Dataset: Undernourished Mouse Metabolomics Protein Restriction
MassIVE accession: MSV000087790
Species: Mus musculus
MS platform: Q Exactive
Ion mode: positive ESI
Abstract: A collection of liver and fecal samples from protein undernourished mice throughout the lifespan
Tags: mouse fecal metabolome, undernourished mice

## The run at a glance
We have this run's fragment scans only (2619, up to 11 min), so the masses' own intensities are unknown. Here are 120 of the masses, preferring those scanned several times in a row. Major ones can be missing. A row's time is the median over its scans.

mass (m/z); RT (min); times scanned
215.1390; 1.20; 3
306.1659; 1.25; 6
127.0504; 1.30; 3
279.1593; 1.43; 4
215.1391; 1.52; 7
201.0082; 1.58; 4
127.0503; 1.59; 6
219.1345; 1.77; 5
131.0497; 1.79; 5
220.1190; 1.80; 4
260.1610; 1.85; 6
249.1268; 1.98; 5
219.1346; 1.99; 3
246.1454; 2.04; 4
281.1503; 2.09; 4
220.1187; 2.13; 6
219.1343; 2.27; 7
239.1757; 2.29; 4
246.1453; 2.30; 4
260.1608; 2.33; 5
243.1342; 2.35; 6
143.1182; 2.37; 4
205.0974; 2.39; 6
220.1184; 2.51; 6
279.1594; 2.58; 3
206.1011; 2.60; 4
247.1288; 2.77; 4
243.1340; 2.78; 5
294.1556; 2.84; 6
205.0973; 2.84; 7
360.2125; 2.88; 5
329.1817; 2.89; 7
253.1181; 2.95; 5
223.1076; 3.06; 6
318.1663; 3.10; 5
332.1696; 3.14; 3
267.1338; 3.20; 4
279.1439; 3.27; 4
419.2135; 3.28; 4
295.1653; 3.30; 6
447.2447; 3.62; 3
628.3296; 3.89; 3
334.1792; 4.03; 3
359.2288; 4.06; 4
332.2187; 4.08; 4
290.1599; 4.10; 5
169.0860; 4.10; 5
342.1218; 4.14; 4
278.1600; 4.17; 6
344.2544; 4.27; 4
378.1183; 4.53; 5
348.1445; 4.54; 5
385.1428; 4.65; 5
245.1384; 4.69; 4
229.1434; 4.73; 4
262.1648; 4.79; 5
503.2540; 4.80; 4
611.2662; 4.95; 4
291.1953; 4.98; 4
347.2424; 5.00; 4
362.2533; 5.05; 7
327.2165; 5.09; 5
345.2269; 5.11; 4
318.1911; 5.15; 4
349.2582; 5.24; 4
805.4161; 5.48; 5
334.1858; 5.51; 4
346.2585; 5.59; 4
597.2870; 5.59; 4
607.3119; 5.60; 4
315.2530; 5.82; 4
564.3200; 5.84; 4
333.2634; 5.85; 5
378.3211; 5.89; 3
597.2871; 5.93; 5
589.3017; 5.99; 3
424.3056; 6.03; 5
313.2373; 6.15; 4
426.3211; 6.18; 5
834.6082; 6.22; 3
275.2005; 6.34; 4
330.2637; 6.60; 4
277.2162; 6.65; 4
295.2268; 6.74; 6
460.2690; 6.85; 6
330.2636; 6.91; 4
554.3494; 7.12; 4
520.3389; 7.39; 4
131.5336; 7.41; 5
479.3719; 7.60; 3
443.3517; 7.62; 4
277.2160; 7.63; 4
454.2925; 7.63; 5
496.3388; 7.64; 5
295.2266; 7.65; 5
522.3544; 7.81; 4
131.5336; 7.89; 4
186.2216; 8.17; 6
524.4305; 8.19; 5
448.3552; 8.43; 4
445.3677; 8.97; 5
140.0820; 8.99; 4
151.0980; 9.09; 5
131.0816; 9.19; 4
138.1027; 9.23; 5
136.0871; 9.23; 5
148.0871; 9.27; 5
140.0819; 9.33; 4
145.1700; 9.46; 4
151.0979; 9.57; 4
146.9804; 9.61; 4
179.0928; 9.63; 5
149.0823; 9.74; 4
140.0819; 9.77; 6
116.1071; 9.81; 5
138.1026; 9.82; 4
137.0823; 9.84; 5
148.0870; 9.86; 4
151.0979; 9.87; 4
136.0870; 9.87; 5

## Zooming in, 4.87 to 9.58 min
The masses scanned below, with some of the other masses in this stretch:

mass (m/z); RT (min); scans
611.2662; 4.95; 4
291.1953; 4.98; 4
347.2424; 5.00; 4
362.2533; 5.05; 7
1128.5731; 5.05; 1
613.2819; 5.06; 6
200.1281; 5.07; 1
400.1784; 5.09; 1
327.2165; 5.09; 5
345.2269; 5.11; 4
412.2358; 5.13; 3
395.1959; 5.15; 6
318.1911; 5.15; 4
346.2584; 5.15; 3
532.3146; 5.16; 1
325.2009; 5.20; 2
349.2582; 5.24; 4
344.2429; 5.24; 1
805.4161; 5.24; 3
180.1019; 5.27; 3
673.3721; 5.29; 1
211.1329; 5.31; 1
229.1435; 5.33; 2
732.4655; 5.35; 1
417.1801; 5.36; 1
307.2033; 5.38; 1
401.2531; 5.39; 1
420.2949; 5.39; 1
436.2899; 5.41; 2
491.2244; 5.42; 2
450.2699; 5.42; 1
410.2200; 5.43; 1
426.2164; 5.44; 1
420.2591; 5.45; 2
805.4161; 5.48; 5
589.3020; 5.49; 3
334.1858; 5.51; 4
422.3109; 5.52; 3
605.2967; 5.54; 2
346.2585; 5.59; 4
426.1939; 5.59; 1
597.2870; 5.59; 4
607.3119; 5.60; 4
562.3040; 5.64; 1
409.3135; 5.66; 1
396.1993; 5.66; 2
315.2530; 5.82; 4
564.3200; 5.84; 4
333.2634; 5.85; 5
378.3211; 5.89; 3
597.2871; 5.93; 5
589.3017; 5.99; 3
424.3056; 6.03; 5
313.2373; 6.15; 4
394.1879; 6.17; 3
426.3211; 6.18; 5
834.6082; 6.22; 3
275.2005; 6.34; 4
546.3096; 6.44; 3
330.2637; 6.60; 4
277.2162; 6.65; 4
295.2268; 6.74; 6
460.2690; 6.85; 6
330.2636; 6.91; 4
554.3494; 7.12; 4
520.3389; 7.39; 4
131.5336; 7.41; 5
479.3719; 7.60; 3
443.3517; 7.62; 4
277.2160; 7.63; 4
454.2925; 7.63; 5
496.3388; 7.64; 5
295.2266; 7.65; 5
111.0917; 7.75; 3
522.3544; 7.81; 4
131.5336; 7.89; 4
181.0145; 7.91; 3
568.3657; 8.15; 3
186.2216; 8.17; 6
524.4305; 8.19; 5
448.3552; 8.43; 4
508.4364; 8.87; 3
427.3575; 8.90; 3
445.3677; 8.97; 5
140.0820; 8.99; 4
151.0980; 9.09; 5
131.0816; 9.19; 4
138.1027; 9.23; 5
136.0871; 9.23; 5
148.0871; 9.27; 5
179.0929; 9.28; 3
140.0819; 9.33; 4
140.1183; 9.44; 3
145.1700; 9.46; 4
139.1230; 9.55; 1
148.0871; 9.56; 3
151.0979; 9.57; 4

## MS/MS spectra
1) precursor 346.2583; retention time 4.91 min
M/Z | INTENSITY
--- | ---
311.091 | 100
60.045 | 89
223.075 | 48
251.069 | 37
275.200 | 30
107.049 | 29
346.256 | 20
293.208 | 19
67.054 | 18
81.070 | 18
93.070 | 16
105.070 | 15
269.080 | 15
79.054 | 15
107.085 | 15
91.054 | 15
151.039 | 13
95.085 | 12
Composition C18H36NO5+; not identified further. A better scan would help confirm this. (p = 0.94).
Peak assignments: 67.054 = C5H7+; 79.054 = C6H7+; 81.070 = C6H9+; 91.054 = C7H7+; 93.070 = C7H9+; 95.085 = C7H11+; 105.070 = C8H9+; 107.049 = C7H7O+; 107.085 = C8H11+; 151.039 = C8H7O3+; 275.200 = C18H27O2+; 346.256 = C18H36NO5+ precursor

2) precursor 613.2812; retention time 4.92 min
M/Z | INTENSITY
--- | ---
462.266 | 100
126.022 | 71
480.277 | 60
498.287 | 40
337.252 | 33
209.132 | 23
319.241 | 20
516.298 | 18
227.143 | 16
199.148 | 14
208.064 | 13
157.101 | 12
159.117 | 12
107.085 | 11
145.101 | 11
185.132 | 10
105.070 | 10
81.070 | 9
Composition C26H49N2O10S2+; not identified further. (p = 0.97). Class: Steroids and steroid derivatives.
Peak assignments: 81.070 = C6H9+; 105.070 = C8H9+; 107.085 = C8H11+; 126.022 = C2H8NO3S+; 145.101 = C11H13+; 157.101 = C12H13+; 159.117 = C12H15+; 185.132 = C14H17+; 199.148 = C15H19+; 208.064 = C7H14NO4S+; 227.143 = C16H19O+; 516.298 = C26H46NO7S+

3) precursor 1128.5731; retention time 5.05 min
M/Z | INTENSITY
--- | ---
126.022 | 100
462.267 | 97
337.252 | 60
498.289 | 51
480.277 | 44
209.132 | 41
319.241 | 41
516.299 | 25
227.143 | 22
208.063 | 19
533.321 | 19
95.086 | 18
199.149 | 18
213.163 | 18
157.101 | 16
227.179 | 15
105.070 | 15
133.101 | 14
Low-mass fragments fit 157.101 C12H13+, 133.101 C10H13+, 105.070 C8H9+, 95.086 C7H11+. Formula: undetermined. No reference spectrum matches.

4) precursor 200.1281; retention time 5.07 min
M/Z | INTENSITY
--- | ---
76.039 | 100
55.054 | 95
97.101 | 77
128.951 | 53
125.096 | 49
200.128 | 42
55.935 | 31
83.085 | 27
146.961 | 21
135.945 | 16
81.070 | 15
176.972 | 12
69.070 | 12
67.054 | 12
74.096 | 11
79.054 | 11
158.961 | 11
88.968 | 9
Composition C10H18NO3+; not identified further. (p = 1.00). Class: Carboxylic acids and derivatives.
Peak assignments: 55.054 = C4H7+; 67.054 = C5H7+; 69.070 = C5H9+; 74.096 = C4H12N+; 76.039 = C2H6NO2+; 79.054 = C6H7+; 81.070 = C6H9+; 83.085 = C6H11+; 97.101 = C7H13+; 125.096 = C8H13O+; 200.128 = C10H18NO3+ precursor

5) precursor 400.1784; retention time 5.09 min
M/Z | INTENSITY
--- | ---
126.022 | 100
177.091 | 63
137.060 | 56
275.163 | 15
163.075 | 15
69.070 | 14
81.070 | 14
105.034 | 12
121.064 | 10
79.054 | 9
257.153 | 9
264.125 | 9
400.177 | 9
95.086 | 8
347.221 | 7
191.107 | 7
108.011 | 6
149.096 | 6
Likely formula C19H29NO6S ([M+H]+, ion C19H30NO6S+). (p = 0.85).
Peak assignments: 69.070 = C5H9+; 79.054 = C6H7+; 81.070 = C6H9+; 95.086 = C7H11+; 105.034 = C7H5O+; 108.011 = C2H6NO2S+; 121.064 = C8H9O+; 126.022 = C2H8NO3S+; 137.060 = C8H9O2+; 149.096 = C10H13O+; 163.075 = C10H11O2+; 177.091 = C11H13O2+; 191.107 = C12H15O2+; 257.153 = C17H21O2+; 264.125 = C11H22NO4S+; 275.163 = C17H23O3+; 400.177 = C19H30NO6S+ precursor
Structure candidates for C19H29NO6S [M+H]+, most likely first: Cc1cc(O)cc2c1OC(C)(CCCC(C)C(=O)NCCS(=O)(=O)O)CC2 (in silico) 17%; other 83%

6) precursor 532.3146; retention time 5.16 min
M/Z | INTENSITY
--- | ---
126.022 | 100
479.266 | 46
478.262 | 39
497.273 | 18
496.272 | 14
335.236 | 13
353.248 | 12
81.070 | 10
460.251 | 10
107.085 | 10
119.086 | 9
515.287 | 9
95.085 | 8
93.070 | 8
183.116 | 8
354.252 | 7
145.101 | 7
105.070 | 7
Likely formula C26H43NO7S ([M+NH4]+, ion C26H47N2O7S+). (p = 0.89) Class: Steroids and steroid derivatives. The selected precursor is its M+1 isotope peak.

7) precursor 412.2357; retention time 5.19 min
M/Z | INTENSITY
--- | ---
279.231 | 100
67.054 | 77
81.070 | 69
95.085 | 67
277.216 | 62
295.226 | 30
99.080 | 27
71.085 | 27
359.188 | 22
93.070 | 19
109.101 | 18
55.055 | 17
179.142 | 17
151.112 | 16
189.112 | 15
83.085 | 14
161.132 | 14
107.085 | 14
Likely formula C18H34O7S ([M+NH4]+, ion C18H38NO7S+). (p = 0.86).
Peak assignments: 55.055 = C4H7+; 67.054 = C5H7+; 71.085 = C5H11+; 81.070 = C6H9+; 83.085 = C6H11+; 93.070 = C7H9+; 95.085 = C7H11+; 99.080 = C6H11O+; 107.085 = C8H11+; 109.101 = C8H13+; 151.112 = C10H15O+; 161.132 = C12H17+; 179.142 = C12H19O+; 189.112 = C9H17O4+; 359.188 = C18H31O5S+

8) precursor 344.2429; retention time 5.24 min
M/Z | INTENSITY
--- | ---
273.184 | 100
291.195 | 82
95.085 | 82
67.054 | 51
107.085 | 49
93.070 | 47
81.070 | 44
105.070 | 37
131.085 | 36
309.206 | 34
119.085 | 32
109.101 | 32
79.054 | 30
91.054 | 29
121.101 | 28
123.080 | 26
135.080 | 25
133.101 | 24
A weak lead: FA 18:3;O3, C18H30O5, [M+NH4]+. (p = 0.56).
Peak assignments: 67.054 = C5H7+; 79.054 = C6H7+; 81.070 = C6H9+; 91.054 = C7H7+; 93.070 = C7H9+; 95.085 = C7H11+; 105.070 = C8H9+; 107.085 = C8H11+; 109.101 = C8H13+; 119.085 = C9H11+; 121.101 = C9H13+; 123.080 = C8H11O+; 131.085 = C10H11+; 133.101 = C10H13+; 135.080 = C9H11O+; 273.184 = C18H25O2+; 291.195 = C18H27O3+; 309.206 = C18H29O4+

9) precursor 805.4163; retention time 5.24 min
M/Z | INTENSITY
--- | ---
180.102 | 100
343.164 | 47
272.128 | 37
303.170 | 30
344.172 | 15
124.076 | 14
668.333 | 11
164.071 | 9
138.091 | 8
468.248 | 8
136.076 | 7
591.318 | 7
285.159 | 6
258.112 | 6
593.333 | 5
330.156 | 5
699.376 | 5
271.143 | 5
Low-mass fragments fit 138.091 C8H12NO+, 136.076 C8H10NO+, 124.076 C7H10NO+. Formula: undetermined. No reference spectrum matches.

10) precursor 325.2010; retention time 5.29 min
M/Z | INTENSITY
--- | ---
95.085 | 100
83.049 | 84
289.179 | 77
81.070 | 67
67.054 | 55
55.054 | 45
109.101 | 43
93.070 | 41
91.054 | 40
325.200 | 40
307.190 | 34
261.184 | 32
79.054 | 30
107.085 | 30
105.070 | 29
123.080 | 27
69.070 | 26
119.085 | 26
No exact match. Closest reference: FA 18:2;O3 ([M+H-H2O]+ 311.2217), shifted by +13.9793 (+O -H2). That gives C18H29O5+. Likely change: CH2 oxidized to a carbonyl. Treat the relationship as a lead only.
Peak assignments: 55.054 = C4H7+; 67.054 = C5H7+; 69.070 = C5H9+; 79.054 = C6H7+; 81.070 = C6H9+; 83.049 = C5H7O+; 91.054 = C7H7+; 93.070 = C7H9+; 95.085 = C7H11+; 105.070 = C8H9+; 107.085 = C8H11+; 109.101 = C8H13+; 119.085 = C9H11+; 123.080 = C8H11O+; 289.179 = C18H25O3+; 307.190 = C18H27O4+; 325.200 = C18H29O5+ precursor

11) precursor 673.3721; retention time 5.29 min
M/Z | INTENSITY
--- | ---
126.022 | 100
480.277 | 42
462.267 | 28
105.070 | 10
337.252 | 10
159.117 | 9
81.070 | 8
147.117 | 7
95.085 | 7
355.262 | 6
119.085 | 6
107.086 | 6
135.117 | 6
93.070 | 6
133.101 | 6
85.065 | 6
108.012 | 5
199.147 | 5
Best ion formula, uncertain: C33H57N2O10S+. (p = 0.69).
Peak assignments: 81.070 = C6H9+; 85.065 = C5H9O+; 93.070 = C7H9+; 95.085 = C7H11+; 105.070 = C8H9+; 107.086 = C8H11+; 108.012 = C2H6NO2S+; 119.085 = C9H11+; 126.022 = C2H8NO3S+; 133.101 = C10H13+; 135.117 = C10H15+; 147.117 = C11H15+; 159.117 = C12H15+; 199.147 = C15H19+; 355.262 = C24H35O2+; 462.267 = C26H40NO4S+; 480.277 = C26H42NO5S+

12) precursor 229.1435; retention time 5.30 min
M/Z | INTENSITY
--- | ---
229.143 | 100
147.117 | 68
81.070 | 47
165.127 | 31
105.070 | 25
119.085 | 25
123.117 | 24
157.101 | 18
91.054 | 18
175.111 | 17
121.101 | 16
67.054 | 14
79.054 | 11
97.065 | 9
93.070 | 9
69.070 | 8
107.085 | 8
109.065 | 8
Lipid FA 12:2;O2 (C12H20O4, [M+H]+), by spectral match.
Peak assignments: 67.054 = C5H7+; 69.070 = C5H9+; 79.054 = C6H7+; 81.070 = C6H9+; 91.054 = C7H7+; 93.070 = C7H9+; 97.065 = C6H9O+; 105.070 = C8H9+; 107.085 = C8H11+; 109.065 = C7H9O+; 119.085 = C9H11+; 121.101 = C9H13+; 123.117 = C9H15+; 147.117 = C11H15+; 157.101 = C12H13+; 165.127 = C11H17O+; 175.111 = C12H15O+; 229.143 = C12H21O4+ precursor

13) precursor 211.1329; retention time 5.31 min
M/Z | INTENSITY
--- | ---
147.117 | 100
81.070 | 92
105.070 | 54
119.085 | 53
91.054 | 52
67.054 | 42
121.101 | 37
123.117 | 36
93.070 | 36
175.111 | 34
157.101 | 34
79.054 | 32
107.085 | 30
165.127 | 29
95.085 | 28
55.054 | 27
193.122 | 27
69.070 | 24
Elutes with scan 12, and the two masses fit one molecule, C12H20O4, as [M+H]+ there and [M+H-H2O]+ here. A weak lead: FA 12:2;O2, C12H20O4, [M+H-H2O]+. (p = 0.58).
Peak assignments: 55.054 = C4H7+; 67.054 = C5H7+; 69.070 = C5H9+; 79.054 = C6H7+; 81.070 = C6H9+; 91.054 = C7H7+; 93.070 = C7H9+; 95.085 = C7H11+; 105.070 = C8H9+; 107.085 = C8H11+; 119.085 = C9H11+; 121.101 = C9H13+; 123.117 = C9H15+; 147.117 = C11H15+; 157.101 = C12H13+; 165.127 = C11H17O+; 175.111 = C12H15O+; 193.122 = C12H17O2+

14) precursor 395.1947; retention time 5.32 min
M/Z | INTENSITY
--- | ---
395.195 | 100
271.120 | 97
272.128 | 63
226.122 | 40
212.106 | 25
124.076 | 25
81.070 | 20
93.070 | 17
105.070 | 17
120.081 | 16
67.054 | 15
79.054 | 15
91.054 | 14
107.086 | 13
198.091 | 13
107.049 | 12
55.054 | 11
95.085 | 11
Best ion formula, uncertain: C23H27N2O4+. A better scan would help confirm this. (p = 0.62).
Peak assignments: 55.054 = C4H7+; 67.054 = C5H7+; 79.054 = C6H7+; 81.070 = C6H9+; 91.054 = C7H7+; 93.070 = C7H9+; 95.085 = C7H11+; 105.070 = C8H9+; 107.049 = C7H7O+; 107.086 = C8H11+; 120.081 = C8H10N+; 124.076 = C7H10NO+; 198.091 = C13H12NO+; 212.106 = C14H14NO+; 226.122 = C15H16NO+; 271.120 = C16H17NO3+•; 272.128 = C16H18NO3+; 395.195 = C23H27N2O4+ precursor

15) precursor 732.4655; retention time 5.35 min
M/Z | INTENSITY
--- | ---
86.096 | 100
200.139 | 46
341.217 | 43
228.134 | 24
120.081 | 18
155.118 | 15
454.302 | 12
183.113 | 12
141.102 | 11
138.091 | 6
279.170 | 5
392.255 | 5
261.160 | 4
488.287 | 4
Likely formula C37H61N7O8 ([M+H]+, ion C37H62N7O8+). (p = 0.99).
Peak assignments: 86.096 = C5H12N+; 120.081 = C8H10N+; 138.091 = C8H12NO+; 141.102 = C7H13N2O+; 155.118 = C8H15N2O+; 183.113 = C9H15N2O2+; 200.139 = C9H18N3O2+; 228.134 = C10H18N3O3+; 261.160 = C15H21N2O2+; 279.170 = C15H23N2O3+; 454.302 = C22H40N5O5+

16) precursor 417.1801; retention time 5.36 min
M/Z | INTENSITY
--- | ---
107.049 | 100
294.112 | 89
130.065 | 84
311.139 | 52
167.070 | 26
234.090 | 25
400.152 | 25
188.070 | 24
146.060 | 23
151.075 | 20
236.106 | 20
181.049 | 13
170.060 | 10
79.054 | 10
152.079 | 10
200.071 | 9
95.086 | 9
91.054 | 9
Likely formula C25H24N2O4 ([M+H]+, ion C25H25N2O4+). (p = 0.95).
Peak assignments: 79.054 = C6H7+; 91.054 = C7H7+; 95.086 = C7H11+; 107.049 = C7H7O+; 130.065 = C9H8N+; 146.060 = C9H8NO+; 151.075 = C9H11O2+; 167.070 = C9H11O3+; 170.060 = C11H8NO+; 181.049 = C9H9O4+; 188.070 = C11H10NO2+; 200.071 = C12H10NO2+; 234.090 = C16H12NO+; 294.112 = C18H16NO3+; 311.139 = C18H19N2O3+

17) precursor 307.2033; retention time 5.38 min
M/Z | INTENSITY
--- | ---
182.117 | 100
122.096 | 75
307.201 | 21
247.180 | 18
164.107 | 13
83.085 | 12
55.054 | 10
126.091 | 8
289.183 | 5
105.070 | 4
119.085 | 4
Low-mass fragments fit 164.107 C10H14NO+, 126.091 C7H12NO+, 122.096 C8H12N+, 83.085 C6H11+, 55.054 C4H7+. Formula: undetermined. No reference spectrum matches.

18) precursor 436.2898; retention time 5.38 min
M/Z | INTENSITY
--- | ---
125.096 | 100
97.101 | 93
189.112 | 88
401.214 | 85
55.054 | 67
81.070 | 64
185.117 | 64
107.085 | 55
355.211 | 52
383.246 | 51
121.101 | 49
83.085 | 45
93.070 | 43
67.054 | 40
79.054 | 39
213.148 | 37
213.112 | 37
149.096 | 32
Likely formula C21H38O8 ([M+NH4]+, ion C21H42NO8+). (p = 0.88). Class: Fatty Acyls.
Peak assignments: 55.054 = C4H7+; 67.054 = C5H7+; 79.054 = C6H7+; 81.070 = C6H9+; 83.085 = C6H11+; 93.070 = C7H9+; 97.101 = C7H13+; 107.085 = C8H11+; 121.101 = C9H13+; 125.096 = C8H13O+; 149.096 = C10H13O+; 185.117 = C10H17O3+; 189.112 = C9H17O4+; 213.112 = C11H17O4+; 213.148 = C12H21O3+; 355.211 = C19H31O6+

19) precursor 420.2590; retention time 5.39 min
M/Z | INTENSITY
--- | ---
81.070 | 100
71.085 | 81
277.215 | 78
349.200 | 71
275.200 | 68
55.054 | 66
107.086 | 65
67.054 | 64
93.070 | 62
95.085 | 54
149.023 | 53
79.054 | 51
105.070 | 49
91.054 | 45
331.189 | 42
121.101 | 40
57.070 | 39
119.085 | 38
Likely formula C20H34O8 ([M+NH4]+, ion C20H38NO8+). (p = 0.87).
Peak assignments: 55.054 = C4H7+; 57.070 = C4H9+; 67.054 = C5H7+; 71.085 = C5H11+; 79.054 = C6H7+; 81.070 = C6H9+; 91.054 = C7H7+; 93.070 = C7H9+; 95.085 = C7H11+; 105.070 = C8H9+; 107.086 = C8H11+; 119.085 = C9H11+; 121.101 = C9H13+; 149.023 = C8H5O3+; 275.200 = C18H27O2+; 277.215 = C18H29O2+; 331.189 = C20H27O4+; 349.200 = C20H29O5+
Structure candidates for C20H34O8 [M+NH4]+, most likely first: 5S-HETE di-endoperoxide, CCCCCC(O)CCC1OOC(C=CC(O)CCCC(=O)O)C2CC1OO2 15%; other 85%

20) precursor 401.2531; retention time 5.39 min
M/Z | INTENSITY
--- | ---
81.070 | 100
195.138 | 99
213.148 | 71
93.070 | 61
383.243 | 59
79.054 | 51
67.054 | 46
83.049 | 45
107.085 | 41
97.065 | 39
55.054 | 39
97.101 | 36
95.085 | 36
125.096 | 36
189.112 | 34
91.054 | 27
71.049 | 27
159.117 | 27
Appears at about the same time as scan 18, and the two masses fit one molecule, C21H38O8, as [M+NH4]+ there and [M+H-H2O]+ here. So this ion is probably C21H37O7+.
Peak assignments: 55.054 = C4H7+; 67.054 = C5H7+; 71.049 = C4H7O+; 79.054 = C6H7+; 81.070 = C6H9+; 83.049 = C5H7O+; 91.054 = C7H7+; 93.070 = C7H9+; 95.085 = C7H11+; 97.065 = C6H9O+; 97.101 = C7H13+; 107.085 = C8H11+; 125.096 = C8H13O+; 159.117 = C12H15+; 189.112 = C9H17O4+; 195.138 = C12H19O2+; 213.148 = C12H21O3+; 383.243 = C21H35O6+

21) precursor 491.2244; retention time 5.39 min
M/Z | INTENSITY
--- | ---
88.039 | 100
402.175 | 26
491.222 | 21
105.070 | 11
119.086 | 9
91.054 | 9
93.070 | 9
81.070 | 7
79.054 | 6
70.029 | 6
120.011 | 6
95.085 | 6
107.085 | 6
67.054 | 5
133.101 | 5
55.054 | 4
Likely formula C22H38N2O6S2 ([M+H]+, ion C22H39N2O6S2+). (p = 0.74).
Peak assignments: 55.054 = C4H7+; 67.054 = C5H7+; 70.029 = C3H4NO+; 79.054 = C6H7+; 81.070 = C6H9+; 88.039 = C3H6NO2+; 91.054 = C7H7+; 93.070 = C7H9+; 95.085 = C7H11+; 105.070 = C8H9+; 107.085 = C8H11+; 119.086 = C9H11+; 120.011 = C3H6NO2S+; 133.101 = C10H13+; 402.175 = C19H32NO4S2+; 491.222 = C22H39N2O6S2+ precursor

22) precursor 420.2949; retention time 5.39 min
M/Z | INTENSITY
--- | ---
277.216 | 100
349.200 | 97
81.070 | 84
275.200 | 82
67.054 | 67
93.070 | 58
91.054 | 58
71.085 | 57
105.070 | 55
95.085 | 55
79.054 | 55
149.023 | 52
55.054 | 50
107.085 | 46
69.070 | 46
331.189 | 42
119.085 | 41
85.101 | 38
Low-mass fragments fit 119.085 C9H11+, 107.085 C8H11+, 105.070 C8H9+, 95.085 C7H11+, 93.070 C7H9+, 91.054 C7H7+, 85.101 C6H13+, 81.070 C6H9+, 79.054 C6H7+, 71.085 C5H11+, 69.070 C5H9+, 67.054 C5H7+, 55.054 C4H7+. Formula: undetermined. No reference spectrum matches.

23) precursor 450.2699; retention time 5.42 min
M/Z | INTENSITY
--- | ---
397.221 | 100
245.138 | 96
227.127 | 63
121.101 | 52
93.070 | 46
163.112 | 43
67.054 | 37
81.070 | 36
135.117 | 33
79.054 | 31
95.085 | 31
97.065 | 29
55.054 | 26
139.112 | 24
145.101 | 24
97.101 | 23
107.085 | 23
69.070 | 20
Likely formula C21H36O9 ([M+NH4]+, ion C21H40NO9+). (p = 0.90).
Peak assignments: 55.054 = C4H7+; 67.054 = C5H7+; 69.070 = C5H9+; 79.054 = C6H7+; 81.070 = C6H9+; 93.070 = C7H9+; 95.085 = C7H11+; 97.065 = C6H9O+; 97.101 = C7H13+; 107.085 = C8H11+; 121.101 = C9H13+; 135.117 = C10H15+; 139.112 = C9H15O+; 145.101 = C11H13+; 163.112 = C11H15O+; 227.127 = C12H19O4+; 245.138 = C12H21O5+; 397.221 = C21H33O7+

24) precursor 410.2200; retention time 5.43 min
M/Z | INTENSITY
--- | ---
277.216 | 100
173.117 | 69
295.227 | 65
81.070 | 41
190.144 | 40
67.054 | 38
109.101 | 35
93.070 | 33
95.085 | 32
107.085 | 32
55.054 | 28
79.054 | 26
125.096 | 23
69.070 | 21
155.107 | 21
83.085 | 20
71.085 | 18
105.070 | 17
Composition C18H36NO7S+; not identified further. (p = 0.90).
Peak assignments: 55.054 = C4H7+; 67.054 = C5H7+; 69.070 = C5H9+; 71.085 = C5H11+; 79.054 = C6H7+; 81.070 = C6H9+; 83.085 = C6H11+; 93.070 = C7H9+; 95.085 = C7H11+; 105.070 = C8H9+; 107.085 = C8H11+; 109.101 = C8H13+; 125.096 = C8H13O+; 155.107 = C9H15O2+; 173.117 = C9H17O3+; 190.144 = C9H20NO3+

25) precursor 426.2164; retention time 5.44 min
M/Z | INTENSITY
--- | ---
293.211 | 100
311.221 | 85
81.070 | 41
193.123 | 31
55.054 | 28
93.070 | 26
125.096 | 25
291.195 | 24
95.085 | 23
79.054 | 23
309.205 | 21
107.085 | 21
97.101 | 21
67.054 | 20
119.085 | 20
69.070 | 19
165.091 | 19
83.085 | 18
Low-mass fragments fit 165.091 C10H13O2+, 125.096 C8H13O+, 119.085 C9H11+, 107.085 C8H11+, 97.101 C7H13+, 95.085 C7H11+, 93.070 C7H9+, 83.085 C6H11+, 81.070 C6H9+, 79.054 C6H7+, 69.070 C5H9+, 67.054 C5H7+, 55.054 C4H7+. Formula: undetermined. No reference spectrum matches.

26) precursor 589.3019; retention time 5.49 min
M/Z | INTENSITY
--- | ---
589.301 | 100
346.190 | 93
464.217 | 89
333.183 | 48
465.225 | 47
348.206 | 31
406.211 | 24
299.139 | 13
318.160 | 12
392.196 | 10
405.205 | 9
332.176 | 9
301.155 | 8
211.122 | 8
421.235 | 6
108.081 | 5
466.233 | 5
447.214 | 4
Likely formula C33H40N4O6 ([M+H]+, ion C33H41N4O6+). (p = 0.85). Class: Tetrapyrroles and derivatives.
Peak assignments: 108.081 = C7H10N+; 211.122 = C14H15N2+; 299.139 = C17H19N2O3+; 301.155 = C17H21N2O3+; 318.160 = C20H20N3O+; 332.176 = C21H22N3O+; 333.183 = C21H23N3O+•; 346.190 = C22H24N3O+; 348.206 = C22H26N3O+; 392.196 = C23H26N3O3+; 405.205 = C26H29O4+; 406.211 = C24H28N3O3+; 464.217 = C26H30N3O5+; 466.233 = C26H32N3O5+; 589.301 = C33H41N4O6+ precursor
Structure candidates for C33H40N4O6 [M+H]+, most likely first: CC=C1C(=CC2=NC(=Cc3[nH]c(CC4NC(=O)C(CC)=C4C)c(C)c3CCC(=O)O)C(CCC(=O)O)=C2C)NC(=O)C1C (in silico) 10%; other 90%

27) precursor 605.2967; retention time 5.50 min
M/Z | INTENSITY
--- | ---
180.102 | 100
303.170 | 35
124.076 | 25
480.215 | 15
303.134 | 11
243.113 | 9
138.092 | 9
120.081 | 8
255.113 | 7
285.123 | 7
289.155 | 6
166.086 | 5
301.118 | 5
Likely formula C33H40N4O7 ([M+H]+, ion C33H41N4O7+). (p = 0.86).
Peak assignments: 120.081 = C8H10N+; 124.076 = C7H10NO+; 138.092 = C8H12NO+; 166.086 = C9H12NO2+; 180.102 = C10H14NO2+; 243.113 = C14H15N2O2+; 255.113 = C15H15N2O2+; 285.123 = C16H17N2O3+; 289.155 = C16H21N2O3+; 301.118 = C16H17N2O4+; 303.134 = C16H19N2O4+; 303.170 = C17H23N2O3+; 480.215 = C31H30NO4+

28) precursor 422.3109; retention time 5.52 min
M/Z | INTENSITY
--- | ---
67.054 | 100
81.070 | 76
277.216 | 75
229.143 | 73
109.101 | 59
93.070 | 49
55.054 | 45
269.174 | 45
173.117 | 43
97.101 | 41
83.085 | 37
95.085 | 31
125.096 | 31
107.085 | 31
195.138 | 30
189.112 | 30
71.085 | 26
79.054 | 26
Likely the lipid MG 18:1;O3 (C21H40O7, [M+NH4]+). (p = 0.82).
Peak assignments: 55.054 = C4H7+; 67.054 = C5H7+; 71.085 = C5H11+; 79.054 = C6H7+; 81.070 = C6H9+; 83.085 = C6H11+; 93.070 = C7H9+; 95.085 = C7H11+; 97.101 = C7H13+; 107.085 = C8H11+; 109.101 = C8H13+; 125.096 = C8H13O+; 173.117 = C9H17O3+; 189.112 = C9H17O4+; 195.138 = C12H19O2+; 229.143 = C12H21O4+; 277.216 = C18H29O2+

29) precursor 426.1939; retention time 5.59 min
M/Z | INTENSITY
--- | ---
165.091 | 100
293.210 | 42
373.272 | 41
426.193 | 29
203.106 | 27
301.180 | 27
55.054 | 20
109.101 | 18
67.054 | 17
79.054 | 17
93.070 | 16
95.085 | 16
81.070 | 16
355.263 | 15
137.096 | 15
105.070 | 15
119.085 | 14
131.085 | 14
Best ion formula, uncertain: C21H32NO6S+. (p = 0.65).
Peak assignments: 55.054 = C4H7+; 67.054 = C5H7+; 79.054 = C6H7+; 81.070 = C6H9+; 93.070 = C7H9+; 95.085 = C7H11+; 105.070 = C8H9+; 109.101 = C8H13+; 119.085 = C9H11+; 131.085 = C10H11+; 137.096 = C9H13O+; 165.091 = C10H13O2+; 203.106 = C13H15O2+; 293.210 = C18H29O3+; 301.180 = C19H25O3+; 426.193 = C21H32NO6S+ precursor

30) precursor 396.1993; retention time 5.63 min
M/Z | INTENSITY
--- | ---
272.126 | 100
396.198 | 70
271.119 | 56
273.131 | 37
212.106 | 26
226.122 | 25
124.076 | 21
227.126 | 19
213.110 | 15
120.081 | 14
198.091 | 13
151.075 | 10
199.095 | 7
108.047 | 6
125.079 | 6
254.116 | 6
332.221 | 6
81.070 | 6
Low-mass fragments fit 151.075 C9H11O2+, 124.076 C7H10NO+, 120.081 C8H10N+, 81.070 C6H9+. Candidate ion formulas, none certain: C18H31NNaO7+, score 0.23. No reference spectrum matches.

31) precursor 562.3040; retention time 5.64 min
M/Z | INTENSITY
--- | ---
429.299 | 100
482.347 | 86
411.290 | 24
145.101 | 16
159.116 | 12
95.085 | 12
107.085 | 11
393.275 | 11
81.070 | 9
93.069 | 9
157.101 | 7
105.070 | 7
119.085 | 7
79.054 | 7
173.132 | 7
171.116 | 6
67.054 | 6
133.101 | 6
Best ion formula, uncertain: C27H48NO9S+. (p = 0.76).
Peak assignments: 67.054 = C5H7+; 79.054 = C6H7+; 81.070 = C6H9+; 93.069 = C7H9+; 95.085 = C7H11+; 105.070 = C8H9+; 107.085 = C8H11+; 119.085 = C9H11+; 133.101 = C10H13+; 145.101 = C11H13+; 157.101 = C12H13+; 159.116 = C12H15+; 171.116 = C13H15+; 173.132 = C13H17+; 482.347 = C27H48NO6+

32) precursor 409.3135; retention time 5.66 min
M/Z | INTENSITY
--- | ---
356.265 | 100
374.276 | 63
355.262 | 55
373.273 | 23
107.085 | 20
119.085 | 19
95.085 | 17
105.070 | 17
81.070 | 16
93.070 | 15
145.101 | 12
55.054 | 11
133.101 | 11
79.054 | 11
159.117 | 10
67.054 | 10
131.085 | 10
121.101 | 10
Composition C24H42NO4+; not identified further. (p = 0.98) Class: Steroids and steroid derivatives. The selected precursor is its M+1 isotope peak.

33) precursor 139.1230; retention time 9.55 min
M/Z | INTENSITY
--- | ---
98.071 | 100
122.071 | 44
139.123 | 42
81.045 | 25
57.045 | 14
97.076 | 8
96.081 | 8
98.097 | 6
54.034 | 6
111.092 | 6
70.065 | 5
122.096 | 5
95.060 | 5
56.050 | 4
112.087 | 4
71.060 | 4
Composition C8H15N2+; not identified further. Another ion of the same compound would help confirm this. Some main peaks are unassigned, so the spectrum may be mixed.

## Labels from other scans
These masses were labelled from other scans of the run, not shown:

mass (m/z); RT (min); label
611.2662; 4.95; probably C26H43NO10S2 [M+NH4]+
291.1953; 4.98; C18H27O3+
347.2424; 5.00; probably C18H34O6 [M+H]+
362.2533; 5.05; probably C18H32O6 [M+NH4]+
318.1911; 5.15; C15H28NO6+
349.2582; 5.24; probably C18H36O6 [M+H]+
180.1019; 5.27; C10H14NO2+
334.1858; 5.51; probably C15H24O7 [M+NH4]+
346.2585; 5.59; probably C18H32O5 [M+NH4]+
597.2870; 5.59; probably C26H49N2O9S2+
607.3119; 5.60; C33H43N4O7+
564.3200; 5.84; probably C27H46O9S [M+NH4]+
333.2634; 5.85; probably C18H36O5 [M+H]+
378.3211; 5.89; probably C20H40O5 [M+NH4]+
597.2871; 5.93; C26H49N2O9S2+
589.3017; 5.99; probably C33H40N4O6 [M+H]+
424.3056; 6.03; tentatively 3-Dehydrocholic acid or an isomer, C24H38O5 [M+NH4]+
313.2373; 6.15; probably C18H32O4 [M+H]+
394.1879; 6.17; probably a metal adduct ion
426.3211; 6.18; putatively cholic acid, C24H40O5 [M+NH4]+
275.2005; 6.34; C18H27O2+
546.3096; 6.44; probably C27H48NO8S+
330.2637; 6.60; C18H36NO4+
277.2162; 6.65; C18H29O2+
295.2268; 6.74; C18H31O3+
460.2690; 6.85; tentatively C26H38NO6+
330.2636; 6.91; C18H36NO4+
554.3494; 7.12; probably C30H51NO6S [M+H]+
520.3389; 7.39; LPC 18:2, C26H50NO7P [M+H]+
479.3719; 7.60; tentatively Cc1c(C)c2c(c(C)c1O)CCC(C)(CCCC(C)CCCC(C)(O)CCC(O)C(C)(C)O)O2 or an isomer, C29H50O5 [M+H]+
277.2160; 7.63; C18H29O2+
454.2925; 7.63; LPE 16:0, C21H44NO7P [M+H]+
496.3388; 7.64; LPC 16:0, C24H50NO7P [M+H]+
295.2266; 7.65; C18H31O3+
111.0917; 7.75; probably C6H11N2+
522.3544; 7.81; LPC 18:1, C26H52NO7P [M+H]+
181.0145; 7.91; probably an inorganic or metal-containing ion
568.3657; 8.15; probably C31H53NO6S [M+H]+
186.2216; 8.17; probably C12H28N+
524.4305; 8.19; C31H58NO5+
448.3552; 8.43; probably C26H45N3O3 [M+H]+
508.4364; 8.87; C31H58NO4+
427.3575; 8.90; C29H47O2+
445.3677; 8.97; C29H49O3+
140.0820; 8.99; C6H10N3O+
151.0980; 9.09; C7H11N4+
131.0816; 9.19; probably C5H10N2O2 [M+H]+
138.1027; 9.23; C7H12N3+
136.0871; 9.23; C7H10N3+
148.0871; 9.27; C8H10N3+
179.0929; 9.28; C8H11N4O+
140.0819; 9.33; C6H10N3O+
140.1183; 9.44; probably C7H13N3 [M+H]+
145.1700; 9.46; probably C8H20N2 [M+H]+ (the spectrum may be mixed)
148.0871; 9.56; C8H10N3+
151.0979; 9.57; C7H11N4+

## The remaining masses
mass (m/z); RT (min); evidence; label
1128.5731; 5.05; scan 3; unknown
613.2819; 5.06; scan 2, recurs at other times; C26H49N2O10S2+ (perhaps background, or a peak's tail)
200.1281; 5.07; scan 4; C10H18NO3+
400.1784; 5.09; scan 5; probably C19H29NO6S [M+H]+
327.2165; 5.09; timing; probably [M+H-H2O]+ of the molecule that gives 362.2533 (C18H32O6)
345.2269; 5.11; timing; probably [M+H]+ of the molecule that gives 362.2533 (C18H32O6)
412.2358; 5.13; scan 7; probably C18H34O7S [M+NH4]+
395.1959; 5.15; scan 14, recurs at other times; tentatively C23H27N2O4+ (perhaps background, or a peak's tail)
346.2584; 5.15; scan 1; probably C18H36NO5+
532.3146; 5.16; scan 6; perhaps an isotope peak of C26H47N2O7S+
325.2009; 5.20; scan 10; C18H29O5+
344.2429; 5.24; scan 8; tentatively FA 18:3;O3, C18H30O5 [M+NH4]+
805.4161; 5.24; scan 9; unknown
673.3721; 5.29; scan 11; tentatively C33H57N2O10S+
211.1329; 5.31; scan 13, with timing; probably [M+H-H2O]+ of the molecule that gives 229.1435 (putatively FA 12:2;O2)
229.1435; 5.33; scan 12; putatively FA 12:2;O2, C12H20O4 [M+H]+
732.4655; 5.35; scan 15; probably C37H61N7O8 [M+H]+
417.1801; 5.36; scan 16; probably C25H24N2O4 [M+H]+
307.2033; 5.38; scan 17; unknown
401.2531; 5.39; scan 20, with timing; probably [M+H-H2O]+ of the molecule that gives 436.2899 (C21H38O8)
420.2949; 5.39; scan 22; unknown
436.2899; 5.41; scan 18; probably C21H38O8 [M+NH4]+
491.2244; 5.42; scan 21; probably C22H38N2O6S2 [M+H]+
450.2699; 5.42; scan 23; probably C21H36O9 [M+NH4]+
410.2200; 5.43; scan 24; C18H36NO7S+
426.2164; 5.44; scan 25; unknown
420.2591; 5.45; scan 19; probably C20H34O8 [M+NH4]+
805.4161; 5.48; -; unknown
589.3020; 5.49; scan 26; probably C33H40N4O6 [M+H]+
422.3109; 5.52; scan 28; likely MG 18:1;O3, C21H40O7 [M+NH4]+
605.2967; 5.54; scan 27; probably C33H40N4O7 [M+H]+
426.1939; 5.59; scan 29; tentatively C21H32NO6S+
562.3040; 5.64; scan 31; tentatively C27H48NO9S+
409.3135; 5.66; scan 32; perhaps an isotope peak of C24H42NO4+
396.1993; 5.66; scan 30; unknown
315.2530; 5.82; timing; probably [M+H-H2O]+ of the molecule that gives 333.2634 (C18H36O5)
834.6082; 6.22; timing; probably [2M+NH4]+ of the molecule that gives 426.3211 (putatively cholic acid)
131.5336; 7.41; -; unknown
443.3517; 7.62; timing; probably [M+H-2H2O]+ of the molecule that gives 479.3719 (C29H50O5)
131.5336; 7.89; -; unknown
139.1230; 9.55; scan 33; probably C8H15N2+ (the spectrum may be mixed)

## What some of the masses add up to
- At 5.05 min, 3 masses probably come from one molecule, C18H32O6: 362.2533 [M+NH4]+, 345.2269 [M+H]+ and 327.2165 [M+H-H2O]+.
- At 5.33 min, 2 masses probably come from one molecule, putatively FA 12:2;O2 (C12H20O4): 229.1435 [M+H]+ and 211.1329 [M+H-H2O]+.
- At 5.41 min, 2 masses probably come from one molecule, C21H38O8: 436.2899 [M+NH4]+ and 401.2531 [M+H-H2O]+.
- At 5.85 min, 2 masses probably come from one molecule, C18H36O5: 333.2634 [M+H]+ and 315.2530 [M+H-H2O]+.
- At 6.18 min, 2 masses probably come from one molecule, putatively cholic acid (C24H40O5): 426.3211 [M+NH4]+ and 834.6082 [2M+NH4]+.
- At 7.60 min, 2 masses probably come from one molecule, tentatively Cc1c(C)c2c(c(C)c1O)CCC(C)(CCCC(C)CCCC(C)(O)CCC(O)C(C)(C)O)O2 or an isomer (C29H50O5): 479.3719 [M+H]+ and 443.3517 [M+H-2H2O]+.